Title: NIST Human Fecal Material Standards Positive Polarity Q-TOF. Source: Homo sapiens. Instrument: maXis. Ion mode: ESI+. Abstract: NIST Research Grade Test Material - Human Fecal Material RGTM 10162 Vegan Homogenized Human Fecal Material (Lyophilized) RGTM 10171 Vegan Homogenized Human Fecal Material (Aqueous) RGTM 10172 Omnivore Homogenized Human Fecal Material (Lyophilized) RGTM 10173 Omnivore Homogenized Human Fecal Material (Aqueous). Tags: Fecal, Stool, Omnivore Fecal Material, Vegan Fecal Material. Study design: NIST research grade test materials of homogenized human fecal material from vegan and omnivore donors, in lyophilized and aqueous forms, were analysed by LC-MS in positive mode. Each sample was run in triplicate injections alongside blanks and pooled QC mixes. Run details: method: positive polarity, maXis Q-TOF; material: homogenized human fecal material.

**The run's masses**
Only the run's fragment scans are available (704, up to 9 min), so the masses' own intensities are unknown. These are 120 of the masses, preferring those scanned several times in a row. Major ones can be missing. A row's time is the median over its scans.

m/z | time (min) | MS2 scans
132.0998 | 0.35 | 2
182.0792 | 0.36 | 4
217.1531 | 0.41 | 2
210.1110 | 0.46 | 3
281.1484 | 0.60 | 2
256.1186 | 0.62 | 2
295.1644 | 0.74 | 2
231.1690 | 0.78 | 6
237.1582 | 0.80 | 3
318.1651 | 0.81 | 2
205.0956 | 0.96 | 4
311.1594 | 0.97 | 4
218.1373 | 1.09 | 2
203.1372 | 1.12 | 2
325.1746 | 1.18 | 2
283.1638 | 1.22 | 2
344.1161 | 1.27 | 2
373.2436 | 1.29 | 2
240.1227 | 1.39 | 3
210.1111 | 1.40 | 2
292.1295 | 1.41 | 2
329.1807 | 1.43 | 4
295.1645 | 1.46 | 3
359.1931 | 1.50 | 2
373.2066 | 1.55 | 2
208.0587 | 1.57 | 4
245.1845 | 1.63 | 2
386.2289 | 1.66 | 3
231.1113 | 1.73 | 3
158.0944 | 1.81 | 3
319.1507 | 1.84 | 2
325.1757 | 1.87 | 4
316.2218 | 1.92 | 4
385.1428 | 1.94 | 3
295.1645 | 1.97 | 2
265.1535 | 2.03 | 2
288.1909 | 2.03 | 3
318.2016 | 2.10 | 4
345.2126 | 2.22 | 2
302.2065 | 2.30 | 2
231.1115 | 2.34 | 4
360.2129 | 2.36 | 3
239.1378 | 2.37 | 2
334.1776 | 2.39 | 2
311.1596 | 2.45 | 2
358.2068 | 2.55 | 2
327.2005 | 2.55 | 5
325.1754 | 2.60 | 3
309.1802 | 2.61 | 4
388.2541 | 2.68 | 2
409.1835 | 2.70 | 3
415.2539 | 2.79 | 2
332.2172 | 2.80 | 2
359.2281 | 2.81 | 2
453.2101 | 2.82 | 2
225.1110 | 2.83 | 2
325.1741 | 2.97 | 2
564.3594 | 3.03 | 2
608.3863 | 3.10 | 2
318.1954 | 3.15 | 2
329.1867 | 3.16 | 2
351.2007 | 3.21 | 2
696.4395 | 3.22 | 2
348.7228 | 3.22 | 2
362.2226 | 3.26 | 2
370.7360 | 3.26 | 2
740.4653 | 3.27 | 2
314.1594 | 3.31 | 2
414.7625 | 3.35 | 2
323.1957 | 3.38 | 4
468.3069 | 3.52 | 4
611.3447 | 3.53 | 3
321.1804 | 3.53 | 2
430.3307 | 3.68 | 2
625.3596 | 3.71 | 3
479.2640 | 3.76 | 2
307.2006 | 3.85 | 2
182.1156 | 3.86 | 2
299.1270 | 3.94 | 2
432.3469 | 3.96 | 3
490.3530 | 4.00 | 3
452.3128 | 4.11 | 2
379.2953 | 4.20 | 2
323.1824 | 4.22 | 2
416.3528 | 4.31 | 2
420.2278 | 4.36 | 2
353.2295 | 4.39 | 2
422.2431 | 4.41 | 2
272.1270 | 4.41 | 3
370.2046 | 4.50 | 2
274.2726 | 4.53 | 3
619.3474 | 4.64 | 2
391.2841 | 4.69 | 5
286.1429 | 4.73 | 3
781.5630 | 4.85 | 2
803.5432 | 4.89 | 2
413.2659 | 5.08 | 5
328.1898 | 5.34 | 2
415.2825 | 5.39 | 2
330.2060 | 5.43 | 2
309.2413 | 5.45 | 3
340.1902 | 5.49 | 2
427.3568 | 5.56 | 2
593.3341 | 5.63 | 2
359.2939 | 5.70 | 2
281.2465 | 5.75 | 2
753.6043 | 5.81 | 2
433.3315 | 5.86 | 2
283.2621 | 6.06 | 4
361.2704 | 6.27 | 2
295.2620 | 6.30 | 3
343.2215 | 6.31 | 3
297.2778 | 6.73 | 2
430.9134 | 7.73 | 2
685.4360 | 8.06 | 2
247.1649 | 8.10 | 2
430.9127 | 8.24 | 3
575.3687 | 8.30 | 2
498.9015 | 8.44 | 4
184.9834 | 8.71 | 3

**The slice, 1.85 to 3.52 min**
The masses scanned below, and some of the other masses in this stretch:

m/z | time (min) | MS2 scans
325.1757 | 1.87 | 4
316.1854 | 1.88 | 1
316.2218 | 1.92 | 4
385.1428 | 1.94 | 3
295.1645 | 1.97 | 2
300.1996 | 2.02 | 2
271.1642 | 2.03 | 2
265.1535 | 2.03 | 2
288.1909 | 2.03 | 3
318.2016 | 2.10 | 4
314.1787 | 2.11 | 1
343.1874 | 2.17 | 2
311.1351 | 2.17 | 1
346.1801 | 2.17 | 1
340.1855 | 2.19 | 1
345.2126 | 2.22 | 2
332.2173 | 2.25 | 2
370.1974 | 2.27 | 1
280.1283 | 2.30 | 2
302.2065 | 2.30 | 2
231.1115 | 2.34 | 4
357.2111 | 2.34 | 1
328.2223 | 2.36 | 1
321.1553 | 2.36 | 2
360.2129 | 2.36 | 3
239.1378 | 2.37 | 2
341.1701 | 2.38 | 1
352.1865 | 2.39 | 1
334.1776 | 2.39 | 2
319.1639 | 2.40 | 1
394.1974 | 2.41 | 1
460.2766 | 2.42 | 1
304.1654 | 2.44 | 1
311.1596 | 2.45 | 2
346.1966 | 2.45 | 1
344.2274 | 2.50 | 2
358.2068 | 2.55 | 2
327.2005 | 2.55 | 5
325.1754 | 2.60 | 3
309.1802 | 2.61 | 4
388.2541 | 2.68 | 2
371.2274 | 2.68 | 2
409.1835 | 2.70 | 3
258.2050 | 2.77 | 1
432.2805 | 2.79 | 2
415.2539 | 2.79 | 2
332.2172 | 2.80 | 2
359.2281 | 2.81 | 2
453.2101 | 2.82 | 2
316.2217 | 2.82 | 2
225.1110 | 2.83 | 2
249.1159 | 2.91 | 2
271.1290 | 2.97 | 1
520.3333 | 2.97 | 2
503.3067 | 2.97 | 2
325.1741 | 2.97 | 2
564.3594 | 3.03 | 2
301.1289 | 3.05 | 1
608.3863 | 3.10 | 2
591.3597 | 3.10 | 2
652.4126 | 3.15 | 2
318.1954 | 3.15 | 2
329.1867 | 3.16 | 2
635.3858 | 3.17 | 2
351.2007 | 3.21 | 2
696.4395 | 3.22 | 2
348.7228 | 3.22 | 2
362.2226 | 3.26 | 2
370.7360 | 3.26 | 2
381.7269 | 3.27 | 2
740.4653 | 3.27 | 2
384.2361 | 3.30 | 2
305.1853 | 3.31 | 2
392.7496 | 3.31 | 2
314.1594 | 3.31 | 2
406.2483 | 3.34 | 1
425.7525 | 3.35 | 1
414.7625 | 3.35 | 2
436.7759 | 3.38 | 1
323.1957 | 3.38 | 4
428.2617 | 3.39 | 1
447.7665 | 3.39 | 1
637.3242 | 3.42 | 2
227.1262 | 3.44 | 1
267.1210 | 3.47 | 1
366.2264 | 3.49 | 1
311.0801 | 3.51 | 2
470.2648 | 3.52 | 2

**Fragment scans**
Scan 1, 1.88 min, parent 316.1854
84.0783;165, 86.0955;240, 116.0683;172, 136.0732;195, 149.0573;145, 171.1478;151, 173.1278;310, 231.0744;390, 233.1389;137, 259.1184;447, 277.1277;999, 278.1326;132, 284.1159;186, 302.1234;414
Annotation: Ion formula probably C14H26N3O5+. A better scan would help confirm this.

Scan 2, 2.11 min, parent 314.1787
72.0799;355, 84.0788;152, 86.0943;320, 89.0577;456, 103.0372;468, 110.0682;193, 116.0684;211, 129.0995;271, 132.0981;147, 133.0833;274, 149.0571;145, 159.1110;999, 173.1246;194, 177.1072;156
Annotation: Low-mass fragments fit 116.0684 C5H10NO2+, 103.0372 C4H7O3+, 89.0577 C4H9O2+, 86.0943 C5H12N+, 84.0788 C5H10N+, 72.0799 C4H10N+. Commonly read as 89.0577 (polyethylene glycol unit), 86.0943 (leucine or isoleucine immonium), 84.0788 (lysine or pipecolate immonium), though other structures fit.

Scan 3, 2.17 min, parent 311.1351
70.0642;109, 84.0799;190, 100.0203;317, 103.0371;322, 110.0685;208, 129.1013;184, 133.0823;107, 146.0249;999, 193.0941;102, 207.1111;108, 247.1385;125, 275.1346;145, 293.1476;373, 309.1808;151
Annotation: Low-mass fragments fit 103.0371 C4H7O3+, 84.0799 C5H10N+, 70.0642 C4H8N+. Commonly read as 84.0799 (lysine or pipecolate immonium), though other structures fit.

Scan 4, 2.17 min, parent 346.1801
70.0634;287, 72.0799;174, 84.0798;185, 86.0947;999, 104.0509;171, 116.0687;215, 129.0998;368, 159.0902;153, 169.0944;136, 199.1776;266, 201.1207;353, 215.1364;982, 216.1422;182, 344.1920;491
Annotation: Ion formula probably C12H24N7O5+. This spectrum alone may not be enough to confirm it.
Annotated peaks:
  m/z 70.0634 C4H8N+
  m/z 72.0799 C4H10N+
  m/z 84.0798 C5H10N+
  m/z 86.0947 C5H12N+
  m/z 116.0687 C5H10NO2+
  m/z 169.0944 C8H13N2O2+
  m/z 201.1207 C9H17N2O3+

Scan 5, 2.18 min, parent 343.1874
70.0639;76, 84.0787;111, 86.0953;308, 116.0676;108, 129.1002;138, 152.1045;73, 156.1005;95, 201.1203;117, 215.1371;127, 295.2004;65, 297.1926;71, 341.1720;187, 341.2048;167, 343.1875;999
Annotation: Low-mass fragments fit 86.0953 C5H12N+, 84.0787 C5H10N+, 70.0639 C4H8N+. Commonly read as 86.0953 (leucine or isoleucine immonium), 84.0787 (lysine or pipecolate immonium), 70.0639 (proline immonium), though other structures fit.

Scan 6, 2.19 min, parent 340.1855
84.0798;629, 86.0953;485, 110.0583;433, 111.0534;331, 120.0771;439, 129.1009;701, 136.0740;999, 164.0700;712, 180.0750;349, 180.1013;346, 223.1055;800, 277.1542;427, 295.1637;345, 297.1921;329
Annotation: Ion C14H27N3NaO5+, likely [M+Na]+ of C14H27N3O5; structure open. Another ion of the same compound would help confirm this.
Annotated peaks:
  m/z 84.0798 C5H10N+
  m/z 86.0953 C5H12N+
  m/z 129.1009 C6H13N2O+
  m/z 136.0740 C8H10NO+
  m/z 164.0700 C9H10NO2+
  m/z 180.1013 C10H14NO2+

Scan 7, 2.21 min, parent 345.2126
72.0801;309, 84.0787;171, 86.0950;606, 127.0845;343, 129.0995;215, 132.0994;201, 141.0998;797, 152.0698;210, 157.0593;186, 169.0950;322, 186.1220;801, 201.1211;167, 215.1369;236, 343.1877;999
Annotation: Ion C15H29N4O5+, likely [M+H]+ of C15H28N4O5; structure open.
Annotated peaks:
  m/z 72.0801 C4H10N+
  m/z 84.0787 C5H10N+
  m/z 86.0950 C5H12N+
  m/z 127.0845 C6H11N2O+
  m/z 129.0995 C6H13N2O+
  m/z 141.0998 C7H13N2O+
  m/z 152.0698 C8H10NO2+
  m/z 157.0593 C6H9N2O3+
  m/z 169.0950 C8H13N2O2+
  m/z 186.1220 C8H16N3O2+
  m/z 201.1211 C9H17N2O3+
  m/z 215.1369 C10H19N2O3+

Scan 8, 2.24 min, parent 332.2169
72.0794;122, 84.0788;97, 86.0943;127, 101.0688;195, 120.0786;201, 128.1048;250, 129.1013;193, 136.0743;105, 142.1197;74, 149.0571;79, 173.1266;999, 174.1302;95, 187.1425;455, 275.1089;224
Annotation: Ion C15H30N3O5+, likely [M+H]+ of C15H29N3O5; structure open.
Annotated peaks:
  m/z 72.0794 C4H10N+
  m/z 84.0788 C5H10N+
  m/z 86.0943 C5H12N+
  m/z 101.0688 C4H9N2O+
  m/z 120.0786 C8H10N+
  m/z 128.1048 C7H14NO+
  m/z 129.1013 C6H13N2O+
  m/z 136.0743 C8H10NO+
  m/z 142.1197 C8H16NO+
  m/z 149.0571 C9H9O2+
  m/z 173.1266 C8H17N2O2+
  m/z 187.1425 C9H19N2O2+
Structure candidates for C15H29N3O5 [M+H]+, most likely first:
  Thr-Val-Ile, CCC(C)C(NC(=O)C(NC(=O)C(N)C(C)O)C(C)C)C(=O)O (19%)
  Thr-Val-Leu, CC(C)CC(NC(=O)C(NC(=O)C(N)C(C)O)C(C)C)C(=O)O (17%)
  none of these (64%)

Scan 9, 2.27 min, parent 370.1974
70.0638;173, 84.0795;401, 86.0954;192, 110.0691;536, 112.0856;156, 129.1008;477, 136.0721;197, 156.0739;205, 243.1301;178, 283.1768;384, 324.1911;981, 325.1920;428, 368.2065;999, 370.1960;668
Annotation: Precursor loses CH2O2 to 324.1911. Low-mass fragments fit 86.0954 C5H12N+, 84.0795 C5H10N+, 70.0638 C4H8N+. Commonly read as 86.0954 (leucine or isoleucine immonium), 84.0795 (lysine or pipecolate immonium), 70.0638 (proline immonium), though other structures fit.

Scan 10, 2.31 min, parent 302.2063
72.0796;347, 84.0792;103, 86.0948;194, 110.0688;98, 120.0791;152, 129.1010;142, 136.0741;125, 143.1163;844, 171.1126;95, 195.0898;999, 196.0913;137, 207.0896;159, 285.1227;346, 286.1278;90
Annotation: Ion C14H28N3O4+, likely [M+H]+ of C14H27N3O4; structure open.
Annotated peaks:
  m/z 72.0796 C4H10N+
  m/z 84.0792 C5H10N+
  m/z 86.0948 C5H12N+
  m/z 110.0688 C5H8N3+
  m/z 120.0791 C8H10N+
  m/z 129.1010 C6H13N2O+
  m/z 136.0741 C8H10NO+
  m/z 143.1163 C7H15N2O+
  m/z 171.1126 C8H15N2O2+

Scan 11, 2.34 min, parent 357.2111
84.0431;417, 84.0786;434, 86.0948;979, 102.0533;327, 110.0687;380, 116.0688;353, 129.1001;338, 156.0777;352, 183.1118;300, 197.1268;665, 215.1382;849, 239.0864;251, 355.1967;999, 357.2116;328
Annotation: Ion formula probably C16H29N4O5+. This spectrum alone may not be enough to confirm it.
Annotated peaks:
  m/z 84.0431 C4H6NO+
  m/z 84.0786 C5H10N+
  m/z 86.0948 C5H12N+
  m/z 102.0533 C4H8NO2+
  m/z 110.0687 C5H8N3+
  m/z 116.0688 C5H10NO2+
  m/z 129.1001 C6H13N2O+
  m/z 156.0777 C11H10N+
  m/z 183.1118 C9H15N2O2+
  m/z 197.1268 C10H17N2O2+
  m/z 215.1382 C10H19N2O3+
  m/z 239.0864 C12H15O5+
  m/z 357.2116 precursor

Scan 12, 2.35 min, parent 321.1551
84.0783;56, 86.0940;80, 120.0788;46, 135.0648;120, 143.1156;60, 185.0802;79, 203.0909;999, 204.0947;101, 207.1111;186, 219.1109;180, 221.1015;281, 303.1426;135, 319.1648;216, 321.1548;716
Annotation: Ion formula probably C15H21N4O4+.
Annotated peaks:
  m/z 84.0783 C5H10N+
  m/z 86.0940 C5H12N+
  m/z 120.0788 C8H10N+
  m/z 143.1156 C7H15N2O+
  m/z 203.0909 C10H11N4O+
  m/z 207.1111 C11H15N2O2+
  m/z 219.1109 C12H15N2O2+
  m/z 221.1015 C10H13N4O2+
  m/z 303.1426 C15H19N4O3+
  m/z 321.1548 precursor

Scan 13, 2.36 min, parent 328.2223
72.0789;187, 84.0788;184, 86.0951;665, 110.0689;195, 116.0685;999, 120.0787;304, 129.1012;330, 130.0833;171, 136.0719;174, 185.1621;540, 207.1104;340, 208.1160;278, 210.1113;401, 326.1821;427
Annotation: Ion formula probably C16H30N3O4+.
Annotated peaks:
  m/z 72.0789 C4H10N+
  m/z 84.0788 C5H10N+
  m/z 86.0951 C5H12N+
  m/z 110.0689 C5H8N3+
  m/z 116.0685 C5H10NO2+
  m/z 120.0787 C8H10N+
  m/z 129.1012 C6H13N2O+
  m/z 130.0833 C6H12NO2+
  m/z 185.1621 C10H21N2O+
  m/z 210.1113 C11H16NO3+
Structure candidates for C16H29N3O4 [M+H]+, most likely first:
  Leu-Val-Pro, CC(C)CC(N)C(=O)NC(C(=O)N1CCCC1C(=O)O)C(C)C (19%)
  Val-Ile-Pro, CCC(C)C(NC(=O)C(N)C(C)C)C(=O)N1CCCC1C(=O)O (12%)
  Val-Leu-Pro, CC(C)CC(NC(=O)C(N)C(C)C)C(=O)N1CCCC1C(=O)O (6%)
  Ile-Val-Pro, CCC(C)C(N)C(=O)NC(C(=O)N1CCCC1C(=O)O)C(C)C (6%)
  none of these (57%)

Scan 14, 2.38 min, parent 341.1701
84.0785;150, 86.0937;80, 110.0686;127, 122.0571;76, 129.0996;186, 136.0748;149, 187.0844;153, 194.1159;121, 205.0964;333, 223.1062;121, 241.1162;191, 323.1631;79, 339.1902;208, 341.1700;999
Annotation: Ion formula probably C16H25N2O6+. A better scan would help confirm this.
Annotated peaks:
  m/z 84.0785 C5H10N+
  m/z 122.0571 C7H8NO+
  m/z 129.0996 C6H13N2O+
  m/z 136.0748 C8H10NO+
  m/z 187.0844 C11H11N2O+
  m/z 194.1159 C11H16NO2+
  m/z 205.0964 C11H13N2O2+
  m/z 223.1062 C11H15N2O3+
  m/z 241.1162 C11H17N2O4+
  m/z 341.1700 precursor

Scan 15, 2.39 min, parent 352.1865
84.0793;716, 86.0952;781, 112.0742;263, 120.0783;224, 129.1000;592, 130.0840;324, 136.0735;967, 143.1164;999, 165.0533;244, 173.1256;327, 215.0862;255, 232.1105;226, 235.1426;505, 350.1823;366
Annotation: Ion formula probably C17H26N3O5+.
Annotated peaks:
  m/z 84.0793 C5H10N+
  m/z 86.0952 C5H12N+
  m/z 112.0742 C6H10NO+
  m/z 120.0783 C8H10N+
  m/z 129.1000 C6H13N2O+
  m/z 130.0840 C6H12NO2+
  m/z 136.0735 C8H10NO+
  m/z 143.1164 C7H15N2O+
  m/z 165.0533 C9H9O3+
  m/z 173.1256 C8H17N2O2+
  m/z 235.1426 C13H19N2O2+
Structure candidates for C17H25N3O5 [M+H]+, most likely first:
  Gly-Leu-Tyr, CC(C)CC(NC(=O)CN)C(=O)NC(Cc1ccc(O)cc1)C(=O)O (23%)
  Leu-Gly-Tyr, CC(C)CC(N)C(=O)NCC(=O)NC(Cc1ccc(O)cc1)C(=O)O (5%)
  Gly-Ile-Tyr, CCC(C)C(NC(=O)CN)C(=O)NC(Cc1ccc(O)cc1)C(=O)O (4%)
  none of these (68%)

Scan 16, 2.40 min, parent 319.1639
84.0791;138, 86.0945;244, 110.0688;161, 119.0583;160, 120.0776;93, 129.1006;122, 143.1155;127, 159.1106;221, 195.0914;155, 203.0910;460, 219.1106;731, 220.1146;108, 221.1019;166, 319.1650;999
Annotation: Low-mass fragments fit 86.0945 C5H12N+, 84.0791 C5H10N+. Commonly read as 86.0945 (leucine or isoleucine immonium), 84.0791 (lysine or pipecolate immonium), though other structures fit.

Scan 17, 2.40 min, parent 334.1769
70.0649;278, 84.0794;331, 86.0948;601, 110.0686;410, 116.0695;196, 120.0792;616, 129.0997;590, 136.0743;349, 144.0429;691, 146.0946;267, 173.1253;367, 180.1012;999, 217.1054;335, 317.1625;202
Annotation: Ion C14H28N3O4S+, likely [M+H]+ of C14H27N3O4S; structure open. A better scan would help confirm this.
Annotated peaks:
  m/z 70.0649 C4H8N+
  m/z 84.0794 C5H10N+
  m/z 86.0948 C5H12N+
  m/z 110.0686 C5H8N3+
  m/z 116.0695 C5H10NO2+
  m/z 120.0792 C8H10N+
  m/z 129.0997 C6H13N2O+
  m/z 136.0743 C8H10NO+
  m/z 144.0429 C9H6NO+
  m/z 146.0946 C10H12N+
  m/z 173.1253 C8H17N2O2+
  m/z 180.1012 C10H14NO2+

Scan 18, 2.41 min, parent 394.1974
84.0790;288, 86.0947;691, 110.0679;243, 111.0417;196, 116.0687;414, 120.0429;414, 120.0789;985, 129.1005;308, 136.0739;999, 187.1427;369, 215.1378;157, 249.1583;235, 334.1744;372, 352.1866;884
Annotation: [M+H]+ of C19H27N3O6; a weak lead is Glu-Val-Phe, CC(C)C(NC(=O)C(N)CCC(=O)O)C(=O)NC(Cc1ccccc1)C(=O)O or something close to it. A better scan would help confirm this.
Annotated peaks:
  m/z 84.0790 C5H10N+
  m/z 86.0947 C5H12N+
  m/z 116.0687 C5H10NO2+
  m/z 120.0429 C7H6NO+
  m/z 120.0789 C8H10N+
  m/z 129.1005 C6H13N2O+
  m/z 136.0739 C8H10NO+
  m/z 187.1427 C9H19N2O2+
  m/z 215.1378 C10H19N2O3+
  m/z 249.1583 C14H21N2O2+
  m/z 334.1744 C17H24N3O4+
  m/z 352.1866 C17H26N3O5+
Structure candidates for C19H27N3O6 [M+H]+, most likely first:
  Glu-Val-Phe, CC(C)C(NC(=O)C(N)CCC(=O)O)C(=O)NC(Cc1ccccc1)C(=O)O (6%)
  Glu-Phe-Val, CC(C)C(NC(=O)C(Cc1ccccc1)NC(=O)C(N)CCC(=O)O)C(=O)O (5%)
  none of these (89%)

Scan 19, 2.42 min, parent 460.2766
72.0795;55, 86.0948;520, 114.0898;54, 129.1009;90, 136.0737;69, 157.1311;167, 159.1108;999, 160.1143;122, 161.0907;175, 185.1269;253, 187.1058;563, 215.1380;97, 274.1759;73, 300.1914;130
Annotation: Ion C20H38N5O7+, likely [M+H]+ of C20H37N5O7; structure open.
Annotated peaks:
  m/z 72.0795 C4H10N+
  m/z 86.0948 C5H12N+
  m/z 114.0898 C6H12NO+
  m/z 129.1009 C6H13N2O+
  m/z 136.0737 C8H10NO+
  m/z 157.1311 C8H17N2O+
  m/z 159.1108 C7H15N2O2+
  m/z 161.0907 C6H13N2O3+
  m/z 185.1269 C9H17N2O2+
  m/z 187.1058 C8H15N2O3+
  m/z 215.1380 C10H19N2O3+
Structure candidates for C20H37N5O7 [M+H]+, most likely first:
  CC(C)CC(NC(=O)C(NC(=O)C(N)CO)C(C)C)C(=O)NC(C)C(=O)NC(C)C(=O)O (in silico) (8%)
  CC(C)CC(NC(=O)C(C)NC(=O)C(NC(=O)C(N)CO)C(C)C)C(=O)NC(C)C(=O)O (in silico) (4%)
  none of these (88%)

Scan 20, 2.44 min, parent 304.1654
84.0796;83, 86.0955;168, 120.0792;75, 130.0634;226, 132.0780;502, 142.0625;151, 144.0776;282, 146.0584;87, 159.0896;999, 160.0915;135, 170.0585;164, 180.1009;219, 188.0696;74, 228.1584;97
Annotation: [M+H]+ of C16H21N3O3; probably tryptophylvaline, CC(C)C(NC(=O)C(N)Cc1c[nH]c2ccccc12)C(=O)O or a near isomer.
Annotated peaks:
  m/z 84.0796 C5H10N+
  m/z 86.0955 C5H12N+
  m/z 120.0792 C8H10N+
  m/z 130.0634 C9H8N+
  m/z 132.0780 C9H10N+
  m/z 142.0625 C10H8N+
  m/z 144.0776 C10H10N+
  m/z 146.0584 C9H8NO+
  m/z 159.0896 C10H11N2+
  m/z 170.0585 C11H8NO+
  m/z 180.1009 C10H14NO2+
  m/z 188.0696 C11H10NO2+

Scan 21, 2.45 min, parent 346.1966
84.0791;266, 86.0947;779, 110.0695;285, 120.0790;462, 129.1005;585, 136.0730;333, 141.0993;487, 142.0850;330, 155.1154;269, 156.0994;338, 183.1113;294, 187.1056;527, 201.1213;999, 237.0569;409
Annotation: Ion C15H28N3O6+, likely [M+H]+ of C15H27N3O6; structure open. A better scan would help confirm this.
Annotated peaks:
  m/z 84.0791 C5H10N+
  m/z 86.0947 C5H12N+
  m/z 110.0695 C5H8N3+
  m/z 120.0790 C8H10N+
  m/z 129.1005 C6H13N2O+
  m/z 136.0730 C8H10NO+
  m/z 141.0993 C7H13N2O+
  m/z 142.0850 C7H12NO2+
  m/z 155.1154 C8H15N2O+
  m/z 156.0994 C8H14NO2+
  m/z 183.1113 C9H15N2O2+
  m/z 187.1056 C8H15N2O3+
  m/z 201.1213 C9H17N2O3+

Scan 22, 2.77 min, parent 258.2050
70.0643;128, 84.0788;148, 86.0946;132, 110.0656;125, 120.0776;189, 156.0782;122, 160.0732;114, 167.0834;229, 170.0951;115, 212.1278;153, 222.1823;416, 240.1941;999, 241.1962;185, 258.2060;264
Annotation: Ion C14H28NO3+, likely [M+H]+ of C14H27NO3; structure open.
Annotated peaks:
  m/z 70.0643 C4H8N+
  m/z 84.0788 C5H10N+
  m/z 86.0946 C5H12N+
  m/z 222.1823 C14H24NO+
  m/z 240.1941 C14H26NO2+
  m/z 258.2060 precursor

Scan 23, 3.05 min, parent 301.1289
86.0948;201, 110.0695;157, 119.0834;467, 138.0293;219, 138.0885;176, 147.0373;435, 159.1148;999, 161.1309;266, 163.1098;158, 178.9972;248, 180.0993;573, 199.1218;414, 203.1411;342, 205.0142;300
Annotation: Candidate ion formulas, none certain: C15H17N4O3+ 0.21. Low-mass fragments fit 86.0948 C5H12N+. Commonly read as 86.0948 (leucine or isoleucine immonium), though other structures fit.

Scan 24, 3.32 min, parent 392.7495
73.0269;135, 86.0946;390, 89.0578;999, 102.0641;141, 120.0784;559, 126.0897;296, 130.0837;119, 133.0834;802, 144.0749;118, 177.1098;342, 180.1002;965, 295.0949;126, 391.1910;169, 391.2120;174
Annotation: Low-mass fragments fit 89.0578 C4H9O2+, 86.0946 C5H12N+, 73.0269 C3H5O2+. Commonly read as 89.0578 (polyethylene glycol unit), 86.0946 (leucine or isoleucine immonium), though other structures fit.

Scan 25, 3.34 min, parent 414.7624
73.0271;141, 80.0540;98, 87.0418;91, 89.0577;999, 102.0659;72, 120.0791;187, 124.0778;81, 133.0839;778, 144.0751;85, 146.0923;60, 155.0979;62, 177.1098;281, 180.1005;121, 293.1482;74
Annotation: Low-mass fragments fit 89.0577 C4H9O2+, 87.0418 C4H7O2+, 73.0271 C3H5O2+. Commonly read as 89.0577 (polyethylene glycol unit), though other structures fit.

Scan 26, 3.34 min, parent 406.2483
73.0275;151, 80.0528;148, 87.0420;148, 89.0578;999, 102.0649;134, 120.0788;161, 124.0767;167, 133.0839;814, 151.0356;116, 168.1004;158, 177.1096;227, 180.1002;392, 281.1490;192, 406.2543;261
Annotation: Low-mass fragments fit 89.0578 C4H9O2+, 87.0420 C4H7O2+, 73.0275 C3H5O2+. Commonly read as 89.0578 (polyethylene glycol unit), though other structures fit.

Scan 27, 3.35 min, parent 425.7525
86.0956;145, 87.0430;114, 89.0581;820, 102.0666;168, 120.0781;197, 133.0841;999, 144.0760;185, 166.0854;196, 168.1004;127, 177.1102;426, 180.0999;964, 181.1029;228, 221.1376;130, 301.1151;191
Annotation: Low-mass fragments fit 89.0581 C4H9O2+, 87.0430 C4H7O2+, 86.0956 C5H12N+. Commonly read as 89.0581 (polyethylene glycol unit), though other structures fit.

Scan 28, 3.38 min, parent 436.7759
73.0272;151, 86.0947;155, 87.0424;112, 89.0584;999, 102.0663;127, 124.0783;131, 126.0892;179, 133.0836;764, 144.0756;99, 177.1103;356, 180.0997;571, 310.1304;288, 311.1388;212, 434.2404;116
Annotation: Low-mass fragments fit 89.0584 C4H9O2+, 87.0424 C4H7O2+, 86.0947 C5H12N+, 73.0272 C3H5O2+. Commonly read as 89.0584 (polyethylene glycol unit), 86.0947 (leucine or isoleucine immonium), though other structures fit.

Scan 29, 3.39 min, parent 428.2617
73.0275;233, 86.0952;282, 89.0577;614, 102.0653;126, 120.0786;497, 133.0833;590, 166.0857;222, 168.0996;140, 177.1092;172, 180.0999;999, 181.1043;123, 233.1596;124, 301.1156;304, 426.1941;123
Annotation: Ion formula probably C22H38NO7+. This spectrum alone may not be enough to confirm it.
Annotated peaks:
  m/z 73.0275 C3H5O2+
  m/z 89.0577 C4H9O2+
  m/z 133.0833 C6H13O3+
  m/z 166.0857 C9H12NO2+
  m/z 168.0996 C9H14NO2+
  m/z 177.1092 C8H17O4+
  m/z 180.0999 C10H14NO2+

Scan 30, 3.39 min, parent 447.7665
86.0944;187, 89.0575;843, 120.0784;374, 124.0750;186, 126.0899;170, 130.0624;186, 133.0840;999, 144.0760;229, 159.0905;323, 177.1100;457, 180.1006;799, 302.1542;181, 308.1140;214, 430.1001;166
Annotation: Low-mass fragments fit 89.0575 C4H9O2+, 86.0944 C5H12N+. Commonly read as 89.0575 (polyethylene glycol unit), 86.0944 (leucine or isoleucine immonium), though other structures fit.

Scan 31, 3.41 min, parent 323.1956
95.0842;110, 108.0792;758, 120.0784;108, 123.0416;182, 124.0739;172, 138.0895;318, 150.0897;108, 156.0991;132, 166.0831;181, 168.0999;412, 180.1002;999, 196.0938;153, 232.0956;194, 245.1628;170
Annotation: Ion formula probably C17H27N2O4+.
Annotated peaks:
  m/z 95.0842 C7H11+
  m/z 108.0792 C7H10N+
  m/z 120.0784 C8H10N+
  m/z 123.0416 C7H7O2+
  m/z 124.0739 C7H10NO+
  m/z 138.0895 C8H12NO+
  m/z 150.0897 C9H12NO+
  m/z 156.0991 C8H14NO2+
  m/z 166.0831 C9H12NO2+
  m/z 168.0999 C9H14NO2+
  m/z 180.1002 C10H14NO2+
  m/z 196.0938 C10H14NO3+
  m/z 245.1628 C15H21N2O+

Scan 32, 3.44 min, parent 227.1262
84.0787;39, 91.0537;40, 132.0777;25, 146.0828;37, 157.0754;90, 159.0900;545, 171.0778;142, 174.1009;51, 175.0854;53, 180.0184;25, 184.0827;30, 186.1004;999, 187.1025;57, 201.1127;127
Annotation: Candidate ion formulas, none certain: C13H15N4+ 0.12.

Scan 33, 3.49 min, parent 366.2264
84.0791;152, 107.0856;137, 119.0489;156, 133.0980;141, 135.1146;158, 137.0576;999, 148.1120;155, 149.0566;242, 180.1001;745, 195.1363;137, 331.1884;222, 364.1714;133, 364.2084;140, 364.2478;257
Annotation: Ion formula probably C20H32NO5+.
Annotated peaks:
  m/z 84.0791 C5H10N+
  m/z 107.0856 C8H11+
  m/z 119.0489 C8H7O+
  m/z 135.1146 C10H15+
  m/z 137.0576 C8H9O2+
  m/z 148.1120 C10H14N+
  m/z 149.0566 C9H9O2+
  m/z 180.1001 C10H14NO2+
  m/z 195.1363 C12H19O2+
  m/z 331.1884 C20H27O4+

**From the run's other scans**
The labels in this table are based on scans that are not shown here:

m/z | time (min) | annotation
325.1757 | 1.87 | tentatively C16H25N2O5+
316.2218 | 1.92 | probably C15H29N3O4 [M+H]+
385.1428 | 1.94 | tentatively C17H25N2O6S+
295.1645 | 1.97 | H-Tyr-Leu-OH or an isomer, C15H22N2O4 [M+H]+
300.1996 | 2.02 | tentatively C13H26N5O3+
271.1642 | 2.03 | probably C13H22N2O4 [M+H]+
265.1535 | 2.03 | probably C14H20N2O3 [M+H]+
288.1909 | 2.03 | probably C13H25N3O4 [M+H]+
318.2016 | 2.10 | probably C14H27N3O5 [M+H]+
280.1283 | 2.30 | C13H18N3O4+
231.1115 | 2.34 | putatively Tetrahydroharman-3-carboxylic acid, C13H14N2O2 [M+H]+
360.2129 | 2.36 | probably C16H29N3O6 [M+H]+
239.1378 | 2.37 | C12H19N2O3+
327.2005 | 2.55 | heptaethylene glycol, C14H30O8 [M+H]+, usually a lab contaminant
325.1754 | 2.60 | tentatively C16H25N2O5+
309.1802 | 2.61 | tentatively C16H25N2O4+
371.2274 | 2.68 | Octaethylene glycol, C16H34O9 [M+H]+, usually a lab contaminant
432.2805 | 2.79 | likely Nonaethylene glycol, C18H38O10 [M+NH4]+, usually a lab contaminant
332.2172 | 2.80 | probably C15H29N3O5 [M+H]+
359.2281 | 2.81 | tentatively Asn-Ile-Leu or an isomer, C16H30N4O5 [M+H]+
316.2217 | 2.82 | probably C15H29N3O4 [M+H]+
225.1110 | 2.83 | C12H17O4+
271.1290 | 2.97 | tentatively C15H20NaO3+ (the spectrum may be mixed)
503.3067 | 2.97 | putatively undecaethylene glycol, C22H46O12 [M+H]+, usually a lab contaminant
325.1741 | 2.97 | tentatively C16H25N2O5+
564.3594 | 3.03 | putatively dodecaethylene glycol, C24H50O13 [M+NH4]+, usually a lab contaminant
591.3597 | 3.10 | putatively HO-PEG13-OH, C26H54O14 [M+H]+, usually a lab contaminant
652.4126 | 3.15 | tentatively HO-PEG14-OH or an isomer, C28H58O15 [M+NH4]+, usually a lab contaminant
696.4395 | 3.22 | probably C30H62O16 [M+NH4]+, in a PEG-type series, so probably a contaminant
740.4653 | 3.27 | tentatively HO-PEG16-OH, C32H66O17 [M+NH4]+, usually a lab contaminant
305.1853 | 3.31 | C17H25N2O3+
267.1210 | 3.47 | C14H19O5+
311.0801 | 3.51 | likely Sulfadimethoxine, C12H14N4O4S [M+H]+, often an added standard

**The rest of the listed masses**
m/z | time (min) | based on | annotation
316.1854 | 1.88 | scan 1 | tentatively C14H26N3O5+
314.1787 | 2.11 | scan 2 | unassigned
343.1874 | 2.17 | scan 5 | unassigned
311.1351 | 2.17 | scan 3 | unassigned
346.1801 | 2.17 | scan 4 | tentatively C12H24N7O5+
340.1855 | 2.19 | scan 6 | probably C14H27N3O5 [M+Na]+
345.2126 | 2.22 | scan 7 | probably C15H28N4O5 [M+H]+
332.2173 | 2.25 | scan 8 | probably C15H29N3O5 [M+H]+
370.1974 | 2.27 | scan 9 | unassigned
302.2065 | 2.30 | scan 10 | probably C14H27N3O4 [M+H]+
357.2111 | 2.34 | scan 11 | tentatively C16H29N4O5+
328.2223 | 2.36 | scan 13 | tentatively C16H30N3O4+
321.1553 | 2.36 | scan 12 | tentatively C15H21N4O4+
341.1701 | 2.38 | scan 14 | tentatively C16H25N2O6+
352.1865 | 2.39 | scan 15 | tentatively C17H26N3O5+
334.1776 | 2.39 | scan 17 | probably C14H27N3O4S [M+H]+
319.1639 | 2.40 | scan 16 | unassigned
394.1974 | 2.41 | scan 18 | tentatively Glu-Val-Phe or an isomer, C19H27N3O6 [M+H]+
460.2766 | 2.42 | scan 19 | probably C20H37N5O7 [M+H]+
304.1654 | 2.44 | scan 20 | likely tryptophylvaline or an isomer, C16H21N3O3 [M+H]+
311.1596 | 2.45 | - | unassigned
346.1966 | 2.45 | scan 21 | probably C15H27N3O6 [M+H]+
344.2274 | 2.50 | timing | probably [M+NH4]+ of the molecule that gives 327.2005 (heptaethylene glycol), usually a lab contaminant
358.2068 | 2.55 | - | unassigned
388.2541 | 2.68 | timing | probably [M+NH4]+ of the molecule that gives 371.2274 (Octaethylene glycol), usually a lab contaminant
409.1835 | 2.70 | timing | probably [M+K]+ of the molecule that gives 371.2274 (Octaethylene glycol), usually a lab contaminant
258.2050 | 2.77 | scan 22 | probably C14H27NO3 [M+H]+
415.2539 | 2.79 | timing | probably [M+H]+ of the molecule that gives 432.2805 (likely Nonaethylene glycol), usually a lab contaminant
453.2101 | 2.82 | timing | probably [M+K]+ of the molecule that gives 432.2805 (likely Nonaethylene glycol), usually a lab contaminant
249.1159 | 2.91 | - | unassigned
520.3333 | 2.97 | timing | probably [M+NH4]+ of the molecule that gives 503.3067 (putatively undecaethylene glycol), usually a lab contaminant
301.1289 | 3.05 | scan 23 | unassigned
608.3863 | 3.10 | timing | probably [M+NH4]+ of the molecule that gives 591.3597 (putatively HO-PEG13-OH), usually a lab contaminant
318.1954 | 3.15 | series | likely an ethoxylated polymer, one of a series 44.026 Da apart in neutral mass
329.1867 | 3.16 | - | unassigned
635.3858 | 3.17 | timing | probably [M+H]+ of the molecule that gives 652.4126 (tentatively HO-PEG14-OH or an isomer), usually a lab contaminant
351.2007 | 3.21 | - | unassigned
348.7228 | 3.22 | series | likely an ethoxylated polymer, one of a series 44.026 Da apart in neutral mass
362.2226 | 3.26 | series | likely an ethoxylated polymer, one of a series 44.026 Da apart in neutral mass
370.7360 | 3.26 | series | likely an ethoxylated polymer, one of a series 44.026 Da apart in neutral mass
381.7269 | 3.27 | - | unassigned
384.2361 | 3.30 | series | likely an ethoxylated polymer, one of a series 44.026 Da apart in neutral mass
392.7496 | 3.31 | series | likely an ethoxylated polymer, one of a series 44.026 Da apart in neutral mass
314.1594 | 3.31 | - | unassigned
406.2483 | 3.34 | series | likely an ethoxylated polymer, one of a series 44.026 Da apart in neutral mass
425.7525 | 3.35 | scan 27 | unassigned
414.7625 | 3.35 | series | likely an ethoxylated polymer, one of a series 44.026 Da apart in neutral mass
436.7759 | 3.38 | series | likely an ethoxylated polymer, one of a series 44.026 Da apart in neutral mass
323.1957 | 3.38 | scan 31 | tentatively C17H27N2O4+
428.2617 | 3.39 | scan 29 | tentatively C22H38NO7+, in a PEG-type series, so probably a contaminant
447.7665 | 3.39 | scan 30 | unassigned
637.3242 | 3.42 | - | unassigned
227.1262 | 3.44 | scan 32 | unassigned
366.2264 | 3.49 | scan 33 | tentatively C20H32NO5+
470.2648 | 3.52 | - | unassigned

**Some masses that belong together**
- At 2.55 min, 2 masses probably come from one molecule, heptaethylene glycol (C14H30O8), usually a lab contaminant: 327.2005 [M+H]+ and 344.2274 [M+NH4]+.
- At 2.68 min, 3 masses probably come from one molecule, Octaethylene glycol (C16H34O9), usually a lab contaminant: 371.2274 [M+H]+, 388.2541 [M+NH4]+ and 409.1835 [M+K]+.
- At 2.79 min, 3 masses probably come from one molecule, likely Nonaethylene glycol (C18H38O10), usually a lab contaminant: 432.2805 [M+NH4]+, 415.2539 [M+H]+ and 453.2101 [M+K]+.
- At 2.97 min, 2 masses probably come from one molecule, putatively undecaethylene glycol (C22H46O12), usually a lab contaminant: 503.3067 [M+H]+ and 520.3333 [M+NH4]+.
- At 3.10 min, 2 masses probably come from one molecule, putatively HO-PEG13-OH (C26H54O14), usually a lab contaminant: 591.3597 [M+H]+ and 608.3863 [M+NH4]+.
- At 3.15 min, 2 masses probably come from one molecule, tentatively HO-PEG14-OH or an isomer (C28H58O15), usually a lab contaminant: 652.4126 [M+NH4]+ and 635.3858 [M+H]+.